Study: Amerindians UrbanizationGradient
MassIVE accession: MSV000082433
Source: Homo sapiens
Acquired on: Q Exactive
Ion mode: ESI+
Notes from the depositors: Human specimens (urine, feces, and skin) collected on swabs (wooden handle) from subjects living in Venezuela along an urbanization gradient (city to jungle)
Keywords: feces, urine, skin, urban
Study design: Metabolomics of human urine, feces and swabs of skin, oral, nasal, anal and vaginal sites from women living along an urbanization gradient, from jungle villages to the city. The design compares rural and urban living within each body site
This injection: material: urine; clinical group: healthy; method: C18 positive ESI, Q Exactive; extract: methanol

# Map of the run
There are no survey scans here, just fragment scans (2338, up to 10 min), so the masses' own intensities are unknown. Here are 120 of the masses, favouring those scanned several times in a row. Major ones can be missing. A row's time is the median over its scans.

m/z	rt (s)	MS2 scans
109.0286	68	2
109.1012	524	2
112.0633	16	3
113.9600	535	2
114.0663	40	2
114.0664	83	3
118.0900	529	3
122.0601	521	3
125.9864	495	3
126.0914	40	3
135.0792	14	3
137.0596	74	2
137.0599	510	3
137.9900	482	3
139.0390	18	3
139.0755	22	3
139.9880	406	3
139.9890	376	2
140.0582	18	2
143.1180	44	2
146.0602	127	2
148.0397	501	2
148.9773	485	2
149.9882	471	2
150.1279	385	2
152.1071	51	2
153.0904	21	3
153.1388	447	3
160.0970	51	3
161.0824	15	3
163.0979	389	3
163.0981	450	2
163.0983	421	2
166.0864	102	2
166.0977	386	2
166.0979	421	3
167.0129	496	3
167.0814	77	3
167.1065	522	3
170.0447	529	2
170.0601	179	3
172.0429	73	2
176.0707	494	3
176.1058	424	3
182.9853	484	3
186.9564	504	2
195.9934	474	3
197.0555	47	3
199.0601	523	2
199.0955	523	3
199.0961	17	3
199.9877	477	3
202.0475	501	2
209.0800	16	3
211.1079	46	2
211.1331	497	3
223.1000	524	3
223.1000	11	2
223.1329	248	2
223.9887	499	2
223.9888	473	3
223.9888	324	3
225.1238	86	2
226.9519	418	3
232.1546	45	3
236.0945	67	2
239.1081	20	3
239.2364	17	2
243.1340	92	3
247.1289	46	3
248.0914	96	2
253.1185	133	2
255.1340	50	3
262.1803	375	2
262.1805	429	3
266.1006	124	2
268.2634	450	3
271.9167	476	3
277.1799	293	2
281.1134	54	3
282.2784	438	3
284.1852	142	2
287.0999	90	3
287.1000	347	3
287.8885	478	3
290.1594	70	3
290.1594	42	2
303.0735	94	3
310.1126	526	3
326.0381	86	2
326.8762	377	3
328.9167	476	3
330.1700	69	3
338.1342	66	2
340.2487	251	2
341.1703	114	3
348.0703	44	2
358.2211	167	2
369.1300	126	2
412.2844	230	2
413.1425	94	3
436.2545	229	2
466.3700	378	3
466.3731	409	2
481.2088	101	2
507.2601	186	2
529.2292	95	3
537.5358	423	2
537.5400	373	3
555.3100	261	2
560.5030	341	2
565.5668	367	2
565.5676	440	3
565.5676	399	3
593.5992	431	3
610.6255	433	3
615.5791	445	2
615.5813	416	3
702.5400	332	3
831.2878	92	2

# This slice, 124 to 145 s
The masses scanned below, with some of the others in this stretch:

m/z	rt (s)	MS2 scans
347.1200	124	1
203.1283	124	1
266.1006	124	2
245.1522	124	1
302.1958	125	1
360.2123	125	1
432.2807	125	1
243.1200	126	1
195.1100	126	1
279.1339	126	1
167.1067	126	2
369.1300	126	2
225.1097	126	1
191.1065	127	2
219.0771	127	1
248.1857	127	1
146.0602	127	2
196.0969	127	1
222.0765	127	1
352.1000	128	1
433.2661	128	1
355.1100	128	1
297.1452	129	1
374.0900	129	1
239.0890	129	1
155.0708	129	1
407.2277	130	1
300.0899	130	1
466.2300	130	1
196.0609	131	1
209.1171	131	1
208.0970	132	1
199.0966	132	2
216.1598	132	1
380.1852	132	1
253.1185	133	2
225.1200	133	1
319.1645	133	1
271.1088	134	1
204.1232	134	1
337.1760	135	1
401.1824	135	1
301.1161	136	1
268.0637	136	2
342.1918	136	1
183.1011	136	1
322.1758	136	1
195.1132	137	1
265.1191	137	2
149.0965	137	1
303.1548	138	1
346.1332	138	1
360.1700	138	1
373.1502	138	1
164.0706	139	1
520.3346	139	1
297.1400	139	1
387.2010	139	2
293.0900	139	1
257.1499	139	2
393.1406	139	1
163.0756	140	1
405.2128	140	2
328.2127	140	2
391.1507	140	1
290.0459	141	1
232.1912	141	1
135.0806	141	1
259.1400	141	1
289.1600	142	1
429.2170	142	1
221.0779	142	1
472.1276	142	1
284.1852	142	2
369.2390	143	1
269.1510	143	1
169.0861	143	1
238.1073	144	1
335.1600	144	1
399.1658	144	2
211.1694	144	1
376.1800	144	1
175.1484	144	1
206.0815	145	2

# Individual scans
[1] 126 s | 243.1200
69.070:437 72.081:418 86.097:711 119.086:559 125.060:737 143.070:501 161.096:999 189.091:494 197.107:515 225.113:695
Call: Low-mass fragments fit 119.086 C9H11+, 86.097 C5H12N+, 72.081 C4H10N+, 69.070 C5H9+. Formula: undetermined. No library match.

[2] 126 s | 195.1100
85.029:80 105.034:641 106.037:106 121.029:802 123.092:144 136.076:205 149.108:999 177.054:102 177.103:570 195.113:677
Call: C10H15N2O2+; most likely C10H14N2O2 as [M+H]+. No structure assigned. Confidence 0.84.
Assigned peaks:
85.029 C4H5O2+
105.034 C7H5O+
121.029 C7H5O2+
123.092 C7H11N2+
136.076 C8H10NO+
149.108 C9H13N2+
177.103 C10H13N2O+
195.113 C10H15N2O2+ (precursor)

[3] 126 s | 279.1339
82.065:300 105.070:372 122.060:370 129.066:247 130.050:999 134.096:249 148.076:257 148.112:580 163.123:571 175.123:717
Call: Tentative composition C14H19N2O4+. Confidence 0.90. Class: Carboxylic acids and derivatives. This scan alone may not settle the call.
Assigned peaks:
82.065 C5H8N+
105.070 C8H9+
122.060 C7H8NO+
129.066 C5H9N2O2+
130.050 C5H8NO3+
134.096 C9H12N+
148.076 C9H10NO+
148.112 C10H14N+
163.123 C10H15N2+
175.123 C11H15N2+

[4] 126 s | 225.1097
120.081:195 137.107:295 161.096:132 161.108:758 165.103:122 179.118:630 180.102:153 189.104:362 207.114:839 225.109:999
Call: Low-mass fragments fit 161.108 C10H13N2+, 120.081 C8H10N+. Formula: undetermined. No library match.

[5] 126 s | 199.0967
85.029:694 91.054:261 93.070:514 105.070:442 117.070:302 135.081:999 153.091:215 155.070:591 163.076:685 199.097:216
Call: Composition C10H15O4+; not identified further. Confidence 1.00.
Assigned peaks:
85.029 C4H5O2+
91.054 C7H7+
93.070 C7H9+
105.070 C8H9+
117.070 C9H9+
135.081 C9H11O+
153.091 C9H13O2+
155.070 C8H11O3+
163.076 C10H11O2+
199.097 C10H15O4+ (precursor)

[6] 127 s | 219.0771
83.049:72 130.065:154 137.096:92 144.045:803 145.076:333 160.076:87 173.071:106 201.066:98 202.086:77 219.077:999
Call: C11H11N2O3+; most likely C11H10N2O3 as [M+H]+. No structure assigned. Confidence 0.96.
Assigned peaks:
83.049 C5H7O+
130.065 C9H8N+
144.045 C9H6NO+
145.076 C9H9N2+
160.076 C10H10NO+
173.071 C10H9N2O+
201.066 C11H9N2O2+
219.077 C11H11N2O3+ (precursor)

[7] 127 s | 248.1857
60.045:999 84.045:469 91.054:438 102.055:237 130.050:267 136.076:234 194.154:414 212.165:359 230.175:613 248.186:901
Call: Tentatively the lipid SPB 12:1;O4 (C12H25NO4, [M+H]+). Confidence 0.56.
Assigned peaks:
60.045 C2H6NO+
84.045 C4H6NO+
91.054 C7H7+
102.055 C4H8NO2+
130.050 C5H8NO3+
136.076 C8H10NO+
194.154 C12H20NO+
212.165 C12H22NO2+
230.175 C12H24NO3+
248.186 C12H26NO4+ (precursor)

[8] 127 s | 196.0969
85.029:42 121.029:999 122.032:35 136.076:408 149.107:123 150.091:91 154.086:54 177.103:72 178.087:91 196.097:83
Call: C10H14NO3+; most likely C10H13NO3 as [M+H]+. No structure assigned. Confidence 0.91.
Assigned peaks:
85.029 C4H5O2+
121.029 C7H5O2+
136.076 C8H10NO+
150.091 C9H12NO+
154.086 C8H12NO2+
178.087 C10H12NO2+
196.097 C10H14NO3+ (precursor)

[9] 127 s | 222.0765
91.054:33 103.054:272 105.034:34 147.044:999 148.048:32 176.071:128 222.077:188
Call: C11H12NO4+; most likely C11H11NO4 as [M+H]+. No structure assigned. Confidence 0.83. Class: Carboxylic acids and derivatives.
Assigned peaks:
103.054 C8H7+
147.044 C9H7O2+
176.071 C10H10NO2+
222.077 C11H12NO4+ (precursor)
Structure candidates for C11H11NO4 [M+H]+, most likely first:
2-[(4-acetylbenzoyl)amino]acetic acid, CC(=O)c1ccc(C(=O)NCC(=O)O)cc1 (24%)
something else (76%)

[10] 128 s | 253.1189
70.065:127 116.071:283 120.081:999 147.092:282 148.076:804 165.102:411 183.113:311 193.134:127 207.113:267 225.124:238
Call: C12H17N2O4+; most likely C12H16N2O4 as [M+H]+. No structure assigned. Confidence 0.72. Class: Carboxylic acids and derivatives.
Assigned peaks:
70.065 C4H8N+
116.071 C5H10NO2+
120.081 C8H10N+
147.092 C9H11N2+
148.076 C9H10NO+
165.102 C9H13N2O+
183.113 C9H15N2O2+
207.113 C11H15N2O2+
225.124 C11H17N2O3+
Structure candidates for C12H16N2O4 [M+H]+, most likely first:
CC(=O)NC(CCCn1cccc1C=O)C(=O)O (in silico) (17%)
something else (83%)

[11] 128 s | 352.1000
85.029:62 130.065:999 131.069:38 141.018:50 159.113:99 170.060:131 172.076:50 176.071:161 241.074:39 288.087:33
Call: C16H18NO8+; most likely C16H17NO8 as [M+H]+. No structure assigned. Confidence 0.95.
Assigned peaks:
85.029 C4H5O2+
130.065 C9H8N+
141.018 C6H5O4+
170.060 C11H8NO+
172.076 C11H10NO+
176.071 C10H10NO2+

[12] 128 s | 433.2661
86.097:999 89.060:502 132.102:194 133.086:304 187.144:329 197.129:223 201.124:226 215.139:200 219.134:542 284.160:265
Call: C19H37N4O7+; most likely C19H36N4O7 as [M+H]+. No structure assigned. Confidence 0.98. Class: Polypeptides.
Assigned peaks:
86.097 C5H12N+
89.060 C4H9O2+
132.102 C6H14NO2+
133.086 C6H13O3+
187.144 C9H19N2O2+
197.129 C10H17N2O2+
201.124 C9H17N2O3+
215.139 C10H19N2O3+
219.134 C9H19N2O4+
284.160 C13H22N3O4+

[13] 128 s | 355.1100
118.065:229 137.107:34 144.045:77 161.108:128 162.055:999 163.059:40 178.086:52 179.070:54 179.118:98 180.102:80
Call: Low-mass fragments fit 161.108 C10H13N2+, 118.065 C8H8N+. Formula: undetermined. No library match.

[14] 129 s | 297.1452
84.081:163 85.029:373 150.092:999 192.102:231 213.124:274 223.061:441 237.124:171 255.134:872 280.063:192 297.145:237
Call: Tentative composition C14H21N2O5+. Confidence 0.51.
Assigned peaks:
84.081 C5H10N+
85.029 C4H5O2+
150.092 C9H12NO+
192.102 C11H14NO2+
213.124 C10H17N2O3+
223.061 C11H11O5+
237.124 C12H17N2O3+
255.134 C12H19N2O4+
297.145 C14H21N2O5+ (precursor)

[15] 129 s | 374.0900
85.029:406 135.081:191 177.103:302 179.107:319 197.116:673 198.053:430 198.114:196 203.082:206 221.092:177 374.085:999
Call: Low-mass fragments fit 85.029 C4H5O2+. Tentative formulas, best first: C18H17ClN3O4+ 0.16. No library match.

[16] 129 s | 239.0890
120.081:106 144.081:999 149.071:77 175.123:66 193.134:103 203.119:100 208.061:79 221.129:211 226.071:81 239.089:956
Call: Low-mass fragments fit 144.081 C10H10N+, 120.081 C8H10N+. Formula: undetermined. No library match.

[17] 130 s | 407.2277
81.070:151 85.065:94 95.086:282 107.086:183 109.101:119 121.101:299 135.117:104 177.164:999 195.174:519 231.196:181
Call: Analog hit: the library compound | CC(O)CCC1C(COC2OC(CO)C(O)C(O)C2O)CC(O)CC1(C)C | [M+H]+ | delta +13.9793 | +O -H2. So [M+H]+ of C19H34O9. Reads as CH2 oxidized to a carbonyl.
Assigned peaks:
81.070 C6H9+
85.065 C5H9O+
95.086 C7H11+
107.086 C8H11+
109.101 C8H13+
121.101 C9H13+
135.117 C10H15+
177.164 C13H21+
195.174 C13H23O+
231.196 C13H27O3+

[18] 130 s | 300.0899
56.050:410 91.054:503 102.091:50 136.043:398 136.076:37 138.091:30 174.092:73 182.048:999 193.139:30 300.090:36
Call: C13H18NO5S+; most likely C13H17NO5S as [M+H]+. No structure assigned. Confidence 0.99. Class: Carboxylic acids and derivatives.
Assigned peaks:
56.050 C3H6N+
91.054 C7H7+
102.091 C5H12NO+
136.043 C4H10NO2S+
174.092 C11H12NO+
182.048 C5H12NO4S+
300.090 C13H18NO5S+ (precursor)
Structure candidates for C13H17NO5S [M+H]+, most likely first:
4-methylsulfonyl-2-[(2-phenylacetyl)amino]butanoic acid, CS(=O)(=O)CCC(NC(=O)Cc1ccccc1)C(=O)O (in silico) (23%)
something else (77%)

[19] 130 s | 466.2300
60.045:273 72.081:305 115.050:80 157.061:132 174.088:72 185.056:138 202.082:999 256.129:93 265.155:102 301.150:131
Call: C21H32N5O7+; most likely C21H31N5O7 as [M+H]+. No structure assigned. Confidence 0.98. Class: Polypeptides.
Assigned peaks:
60.045 C2H6NO+
72.081 C4H10N+
115.050 C4H7N2O2+
157.061 C6H9N2O3+
174.088 C6H12N3O3+
185.056 C7H9N2O4+
202.082 C7H12N3O4+
256.129 C11H18N3O4+
265.155 C14H21N2O3+
301.150 C12H21N4O5+
Structure candidates for C21H31N5O7 [M+H]+, most likely first:
CC(C)C(NC(=O)C(CC(N)=O)NC(=O)C(N)CO)C(=O)NC(Cc1ccccc1)C(=O)O (in silico) (22%)
something else (78%)

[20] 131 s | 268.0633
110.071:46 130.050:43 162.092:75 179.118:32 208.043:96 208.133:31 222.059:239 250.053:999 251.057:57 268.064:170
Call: C12H14NO4S+; most likely C12H13NO4S as [M+H]+. No structure assigned. Confidence 0.87.
Assigned peaks:
130.050 C5H8NO3+
162.092 C10H12NO+
208.043 C10H10NO2S+
222.059 C11H12NO2S+
250.053 C12H12NO3S+
268.064 C12H14NO4S+ (precursor)

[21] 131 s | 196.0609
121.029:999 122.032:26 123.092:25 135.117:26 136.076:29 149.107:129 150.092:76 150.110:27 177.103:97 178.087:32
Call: Composition C9H10NO4+; not identified further. This scan alone may not settle the call. Confidence 0.98.
Assigned peaks:
121.029 C7H5O2+

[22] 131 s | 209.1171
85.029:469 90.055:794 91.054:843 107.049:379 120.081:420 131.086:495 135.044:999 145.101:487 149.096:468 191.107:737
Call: Losses from the precursor: H2O to 191.107, C2H4O2 to 149.096, CH2O2 + H2O to 145.101. Low-mass fragments fit 145.101 C11H13+, 131.086 C10H11+, 91.054 C7H7+, 85.029 C4H5O2+. Formula: undetermined. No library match.

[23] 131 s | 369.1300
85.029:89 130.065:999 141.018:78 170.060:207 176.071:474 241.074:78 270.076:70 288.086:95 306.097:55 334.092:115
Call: C16H21N2O8+; most likely C16H17NO8 as [M+NH4]+. No structure assigned. Confidence 0.84.
Assigned peaks:
85.029 C4H5O2+
130.065 C9H8N+
141.018 C6H5O4+
170.060 C11H8NO+
176.071 C10H10NO2+
270.076 C15H12NO4+
288.086 C15H14NO5+
306.097 C15H16NO6+
334.092 C16H16NO7+
Structure candidates for C16H17NO8 [M+NH4]+, most likely first:
O=C(O)Cc1cn(C2OC(C(=O)O)C(O)C(O)C2O)c2ccccc12 (in silico) (11%)
something else (89%)

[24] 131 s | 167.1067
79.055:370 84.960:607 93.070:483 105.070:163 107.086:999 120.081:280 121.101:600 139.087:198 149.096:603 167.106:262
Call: Losses from the precursor: H2O to 149.096, CH2O2 to 121.101, C2H4O2 to 107.086. Low-mass fragments fit 121.101 C9H13+, 120.081 C8H10N+, 107.086 C8H11+, 105.070 C8H9+, 93.070 C7H9+, 79.055 C6H7+. Formula: undetermined. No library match.

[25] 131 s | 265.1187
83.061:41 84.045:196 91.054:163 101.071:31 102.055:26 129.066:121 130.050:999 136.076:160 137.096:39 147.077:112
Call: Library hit: Phenylacetylglutamine; C13H16N2O4; [M+H]+; NC(=O)CCC(NC(=O)Cc1ccccc1)C(=O)O. Class: Organic acids and derivatives / Carboxylic acids and derivatives.
Assigned peaks:
83.061 C4H7N2+
84.045 C4H6NO+
91.054 C7H7+ benzyl/tropylium
101.071 C4H9N2O+
102.055 C4H8NO2+
129.066 C5H9N2O2+
130.050 C5H8NO3+ (piece *C(CCC(N)=O)C(=O)O)
136.076 C8H10NO+ (piece *NC(=O)Cc1ccccc1)
147.077 C5H11N2O3+ (piece *NC(CCC(N)=O)C(=O)O)

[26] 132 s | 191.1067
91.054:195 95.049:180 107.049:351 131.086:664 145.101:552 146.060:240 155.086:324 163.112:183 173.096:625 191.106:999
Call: Level 4: C12H15O2+.
Assigned peaks:
91.054 C7H7+
95.049 C6H7O+
107.049 C7H7O+
131.086 C10H11+
145.101 C11H13+
155.086 C12H11+
163.112 C11H15O+
173.096 C12H13O+
191.106 C12H15O2+ (precursor)

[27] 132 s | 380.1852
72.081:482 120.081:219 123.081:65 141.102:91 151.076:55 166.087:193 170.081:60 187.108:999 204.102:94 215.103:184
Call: Tentatively Asp-Val-Phe, CC(C)C(NC(=O)C(N)CC(=O)O)C(=O)NC(Cc1ccccc1)C(=O)O or a related isomer (C18H25N3O6, [M+H]+). Confidence 0.52.
Assigned peaks:
72.081 C4H10N+
120.081 C8H10N+
123.081 C8H11O+
141.102 C7H13N2O+
151.076 C9H11O2+
166.087 C9H12NO2+
170.081 C8H12NO3+
187.108 C8H15N2O3+
204.102 C12H14NO2+
215.103 C9H15N2O4+
Structure candidates for C18H25N3O6 [M+H]+, most likely first:
Asp-Val-Phe, CC(C)C(NC(=O)C(N)CC(=O)O)C(=O)NC(Cc1ccccc1)C(=O)O (29%)
something else (71%)

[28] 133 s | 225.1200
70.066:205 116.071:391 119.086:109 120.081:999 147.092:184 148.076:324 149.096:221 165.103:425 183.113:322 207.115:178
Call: Low-mass fragments fit 116.071 C5H10NO2+, 70.066 C4H8N+. Formula: undetermined. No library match.

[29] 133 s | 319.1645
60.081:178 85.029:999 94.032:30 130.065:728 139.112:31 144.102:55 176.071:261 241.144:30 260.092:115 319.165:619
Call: [M+H]+ of C17H22N2O4, probably C[N+](C)(C)CC(CC(=O)[O-])OC(=O)Cc1c[nH]c2ccccc12. Confidence 0.72.
Assigned peaks:
60.081 C3H10N+ protonated trimethylamine
85.029 C4H5O2+ acylcarnitine marker
130.065 C9H8N+ indolylmethyl (quinolinium)
144.102 C7H14NO2+ (piece *C(CC(=O)[O-])C[N+](C)(C)C)
176.071 C10H10NO2+ (piece *OC(=O)Cc1c[nH]c2ccccc12)
260.092 C14H14NO4+
319.165 C17H23N2O4+ (precursor)
Structure candidates for C17H22N2O4 [M+H]+, most likely first:
C[N+](C)(C)CC(CC(=O)[O-])OC(=O)Cc1c[nH]c2ccccc12 (72%)
something else (28%)

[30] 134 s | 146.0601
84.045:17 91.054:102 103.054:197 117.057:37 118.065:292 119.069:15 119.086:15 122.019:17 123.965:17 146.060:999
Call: Composition C9H8NO+; not identified further. Confidence 0.92.
Assigned peaks:
91.054 C7H7+
103.054 C8H7+
117.057 C8H7N+•
118.065 C8H8N+
146.060 C9H8NO+ (precursor)

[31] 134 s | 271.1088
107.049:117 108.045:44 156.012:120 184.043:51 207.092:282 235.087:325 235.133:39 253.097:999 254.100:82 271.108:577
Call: Losses from the precursor: H2O to 253.097, 2 H2O to 235.087, CH2O2 + H2O to 207.092. Tentative formulas, best first: C15H15N2O3+ 0.62. If right, neutral C15H14N2O3, [M+H]+. Under C15H15N2O3+: fragments: 253.097 C15H13N2O2+, 235.087 C15H11N2O+, 207.092 C14H11N2+, 108.045 C6H6NO+, 107.049 C7H7O+. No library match.

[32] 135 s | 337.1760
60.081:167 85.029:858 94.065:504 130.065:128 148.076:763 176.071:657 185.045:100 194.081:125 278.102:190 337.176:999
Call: C17H25N2O5+; most likely C17H24N2O5 as [M+H]+. No structure assigned. Confidence 0.90.
Assigned peaks:
60.081 C3H10N+
85.029 C4H5O2+
94.065 C6H8N+
130.065 C9H8N+
148.076 C9H10NO+
176.071 C10H10NO2+
185.045 C8H9O5+
194.081 C10H12NO3+
278.102 C14H16NO5+
337.176 C17H25N2O5+ (precursor)
Structure candidates for C17H24N2O5 [M+H]+, most likely first:
C[N+](C)(C)CC(CC(=O)[O-])OC(=O)CCC(=O)Nc1ccccc1 (in silico) (22%)
something else (78%)

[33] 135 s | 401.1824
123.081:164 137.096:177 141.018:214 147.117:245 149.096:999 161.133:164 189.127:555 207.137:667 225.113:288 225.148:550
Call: C19H29O9+; most likely C19H28O9 as [M+H]+. No structure assigned. Confidence 0.94.
Assigned peaks:
123.081 C8H11O+
137.096 C9H13O+
141.018 C6H5O4+
147.117 C11H15+
149.096 C10H13O+
161.133 C12H17+
189.127 C13H17O+
207.137 C13H19O2+
225.113 C12H17O4+
225.148 C13H21O3+

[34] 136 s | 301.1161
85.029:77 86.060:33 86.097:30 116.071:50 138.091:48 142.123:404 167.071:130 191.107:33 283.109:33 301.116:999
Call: Low-mass fragments fit 116.071 C5H10NO2+, 86.097 C5H12N+, 86.060 C4H8NO+, 85.029 C4H5O2+. Tentative formulas, best first: C14H18N2NaO4+ 0.10. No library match.

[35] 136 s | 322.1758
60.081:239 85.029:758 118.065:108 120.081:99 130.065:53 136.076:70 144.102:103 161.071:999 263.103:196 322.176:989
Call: C16H24N3O4+; most likely C16H23N3O4 as [M+H]+. No structure assigned. Confidence 0.80.
Assigned peaks:
60.081 C3H10N+
85.029 C4H5O2+
118.065 C8H8N+
120.081 C8H10N+
130.065 C9H8N+
136.076 C8H10NO+
144.102 C7H14NO2+
161.071 C9H9N2O+
263.103 C13H15N2O4+
322.176 C16H24N3O4+ (precursor)

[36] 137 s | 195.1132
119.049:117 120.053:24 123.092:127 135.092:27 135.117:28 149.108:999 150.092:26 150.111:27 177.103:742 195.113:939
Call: Composition C10H15N2O2+; not identified further. Confidence 0.99.
Assigned peaks:
119.049 C8H7O+
123.092 C7H11N2+
149.108 C9H13N2+
177.103 C10H13N2O+
195.113 C10H15N2O2+ (precursor)
Structure candidates for C10H14N2O2 [M+H]+, most likely first:
3-ethyl-4-(1H-imidazol-5-ylmethyl)oxolan-2-one, CCC1C(=O)OCC1Cc1cnc[nH]1 (11%)
Laccarin, CC(O)=C1C(O)=NC2C1=NCCC2C (7%)
3-(4,5,6,7-tetrahydro-1H-benzimidazol-2-yl)propanoic acid, O=C(O)CCc1nc2c([nH]1)CCCC2 (4%)
something else (78%)

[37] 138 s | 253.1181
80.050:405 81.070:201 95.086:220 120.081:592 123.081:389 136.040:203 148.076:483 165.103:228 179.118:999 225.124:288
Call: C12H17N2O4+; most likely C12H16N2O4 as [M+H]+. No structure assigned. Confidence 0.83.
Assigned peaks:
80.050 C5H6N+
81.070 C6H9+
95.086 C7H11+
120.081 C8H10N+
123.081 C8H11O+
136.040 C7H6NO2+
148.076 C9H10NO+
165.103 C9H13N2O+
179.118 C10H15N2O+
225.124 C11H17N2O3+

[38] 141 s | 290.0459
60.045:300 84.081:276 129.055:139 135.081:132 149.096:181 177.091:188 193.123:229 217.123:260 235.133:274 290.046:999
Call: Appears at about the same time as scan 20, and together they fit one molecule, C12H13NO4S, as [M+H]+ there and [M+Na]+ here. [M+Na]+ of C12H13NO4S; best candidate, uncertain: Aladorian, COc1ccc2c(c1)CN(C(=O)C(=O)O)CCS2. Confidence 0.58.
Assigned peaks:
60.045 C2H6NO+
84.081 C5H10N+
129.055 C6H9O3+
135.081 C9H11O+
149.096 C10H13O+
177.091 C11H13O2+
290.046 C12H13NNaO4S+ (precursor)
Structure candidates for C12H13NO4S [M+Na]+, most likely first:
Aladorian, COc1ccc2c(c1)CN(C(=O)C(=O)O)CCS2 (58%)
6-methylsulfonyl-1-(oxiran-2-ylmethoxy)indole, CS(=O)(=O)c1ccc2ccn(OCC3CO3)c2c1 (6%)
something else (36%)

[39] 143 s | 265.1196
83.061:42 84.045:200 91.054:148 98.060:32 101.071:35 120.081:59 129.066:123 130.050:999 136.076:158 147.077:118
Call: Level 2: Phenylacetylglutamine | C13H16N2O4 | [M+H]+ | NC(=O)CCC(NC(=O)Cc1ccccc1)C(=O)O. Belongs to Carboxylic acids and derivatives.
Assigned peaks:
83.061 C4H7N2+
84.045 C4H6NO+
91.054 C7H7+ benzyl/tropylium
101.071 C4H9N2O+
129.066 C5H9N2O2+
130.050 C5H8NO3+ (piece *C(CCC(N)=O)C(=O)O)
136.076 C8H10NO+ (piece *NC(=O)Cc1ccccc1)
147.077 C5H11N2O3+ (piece *NC(CCC(N)=O)C(=O)O)

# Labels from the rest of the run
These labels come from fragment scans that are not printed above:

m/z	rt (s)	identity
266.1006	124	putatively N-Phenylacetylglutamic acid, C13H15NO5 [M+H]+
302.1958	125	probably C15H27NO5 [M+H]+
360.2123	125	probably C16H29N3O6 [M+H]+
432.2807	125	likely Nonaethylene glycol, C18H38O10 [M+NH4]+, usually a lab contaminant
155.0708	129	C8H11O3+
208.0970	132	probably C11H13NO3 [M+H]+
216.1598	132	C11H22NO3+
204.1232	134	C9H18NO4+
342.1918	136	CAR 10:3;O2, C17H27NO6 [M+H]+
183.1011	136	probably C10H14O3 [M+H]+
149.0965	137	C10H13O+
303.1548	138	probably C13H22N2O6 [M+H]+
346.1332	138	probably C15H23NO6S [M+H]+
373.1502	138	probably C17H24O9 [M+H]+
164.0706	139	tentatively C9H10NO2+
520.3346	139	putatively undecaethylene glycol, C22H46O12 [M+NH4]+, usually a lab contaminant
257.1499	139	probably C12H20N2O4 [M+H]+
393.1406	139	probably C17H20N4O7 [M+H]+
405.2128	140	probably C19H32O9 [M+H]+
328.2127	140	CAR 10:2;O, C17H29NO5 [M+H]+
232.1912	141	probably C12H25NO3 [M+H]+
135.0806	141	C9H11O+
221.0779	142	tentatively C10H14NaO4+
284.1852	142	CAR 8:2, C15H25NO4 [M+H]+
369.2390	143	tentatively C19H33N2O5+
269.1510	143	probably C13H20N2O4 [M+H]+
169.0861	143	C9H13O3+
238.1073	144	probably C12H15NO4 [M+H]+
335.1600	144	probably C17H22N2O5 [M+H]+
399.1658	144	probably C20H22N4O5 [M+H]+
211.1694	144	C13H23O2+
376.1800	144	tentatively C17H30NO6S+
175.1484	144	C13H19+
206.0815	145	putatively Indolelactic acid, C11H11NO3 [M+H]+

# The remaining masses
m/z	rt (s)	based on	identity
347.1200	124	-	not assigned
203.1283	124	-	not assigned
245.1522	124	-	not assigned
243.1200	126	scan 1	not assigned
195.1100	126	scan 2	probably C10H14N2O2 [M+H]+
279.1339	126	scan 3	tentatively C14H19N2O4+
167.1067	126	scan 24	not assigned
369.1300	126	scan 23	probably C16H17NO8 [M+NH4]+
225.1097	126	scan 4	not assigned
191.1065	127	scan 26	C12H15O2+
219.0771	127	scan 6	probably C11H10N2O3 [M+H]+
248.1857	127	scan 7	tentatively SPB 12:1;O4, C12H25NO4 [M+H]+
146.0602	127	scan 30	C9H8NO+
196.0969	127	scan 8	probably C10H13NO3 [M+H]+
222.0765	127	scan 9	probably C11H11NO4 [M+H]+
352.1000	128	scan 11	probably C16H17NO8 [M+H]+
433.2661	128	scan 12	probably C19H36N4O7 [M+H]+
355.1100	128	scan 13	not assigned
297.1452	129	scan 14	tentatively C14H21N2O5+
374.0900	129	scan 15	not assigned
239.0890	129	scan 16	not assigned
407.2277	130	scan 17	probably C19H34O9 [M+H]+
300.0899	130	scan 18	probably C13H17NO5S [M+H]+
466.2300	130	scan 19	probably C21H31N5O7 [M+H]+
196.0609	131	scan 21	probably C9H10NO4+
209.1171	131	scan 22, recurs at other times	not assigned (perhaps background, or a peak's tail)
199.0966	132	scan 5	C10H15O4+
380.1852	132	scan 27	tentatively Asp-Val-Phe or an isomer, C18H25N3O6 [M+H]+
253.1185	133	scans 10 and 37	probably C12H16N2O4 [M+H]+
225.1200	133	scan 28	not assigned
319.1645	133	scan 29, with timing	likely C[N+](C)(C)CC(CC(=O)[O-])OC(=O)Cc1c[nH]c2ccccc12, C17H22N2O4 [M+H]+, though it may just be [M+H-H2O]+ of the molecule that gives 337.1760 (C17H24N2O5)
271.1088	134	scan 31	not assigned
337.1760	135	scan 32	probably C17H24N2O5 [M+H]+
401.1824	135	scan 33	probably C19H28O9 [M+H]+
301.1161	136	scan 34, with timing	probably [M+2Na-H]+ of the molecule that gives 257.1499 (C12H20N2O4)
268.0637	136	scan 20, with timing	probably [M+H]+ of the molecule that gives 290.0459 (tentatively Aladorian)
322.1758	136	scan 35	probably C16H23N3O4 [M+H]+
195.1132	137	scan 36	C10H15N2O2+
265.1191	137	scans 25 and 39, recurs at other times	putatively Phenylacetylglutamine, C13H16N2O4 [M+H]+ (perhaps background, or a peak's tail)
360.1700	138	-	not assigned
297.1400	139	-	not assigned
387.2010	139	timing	probably [M+H-H2O]+ of the molecule that gives 405.2128 (C19H32O9)
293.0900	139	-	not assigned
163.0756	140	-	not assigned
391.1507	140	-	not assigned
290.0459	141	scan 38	tentatively Aladorian, C12H13NO4S [M+Na]+
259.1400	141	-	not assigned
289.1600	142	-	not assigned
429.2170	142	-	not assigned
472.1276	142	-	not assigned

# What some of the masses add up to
- At 139 s, 2 masses probably come from one molecule, C12H20N2O4: 257.1499 [M+H]+ and 301.1161 [M+2Na-H]+.
- At 140 s, 2 masses probably come from one molecule, C19H32O9: 405.2128 [M+H]+ and 387.2010 [M+H-H2O]+.
- At 141 s, 2 masses probably come from one molecule, tentatively Aladorian (C12H13NO4S): 290.0459 [M+Na]+ and 268.0637 [M+H]+.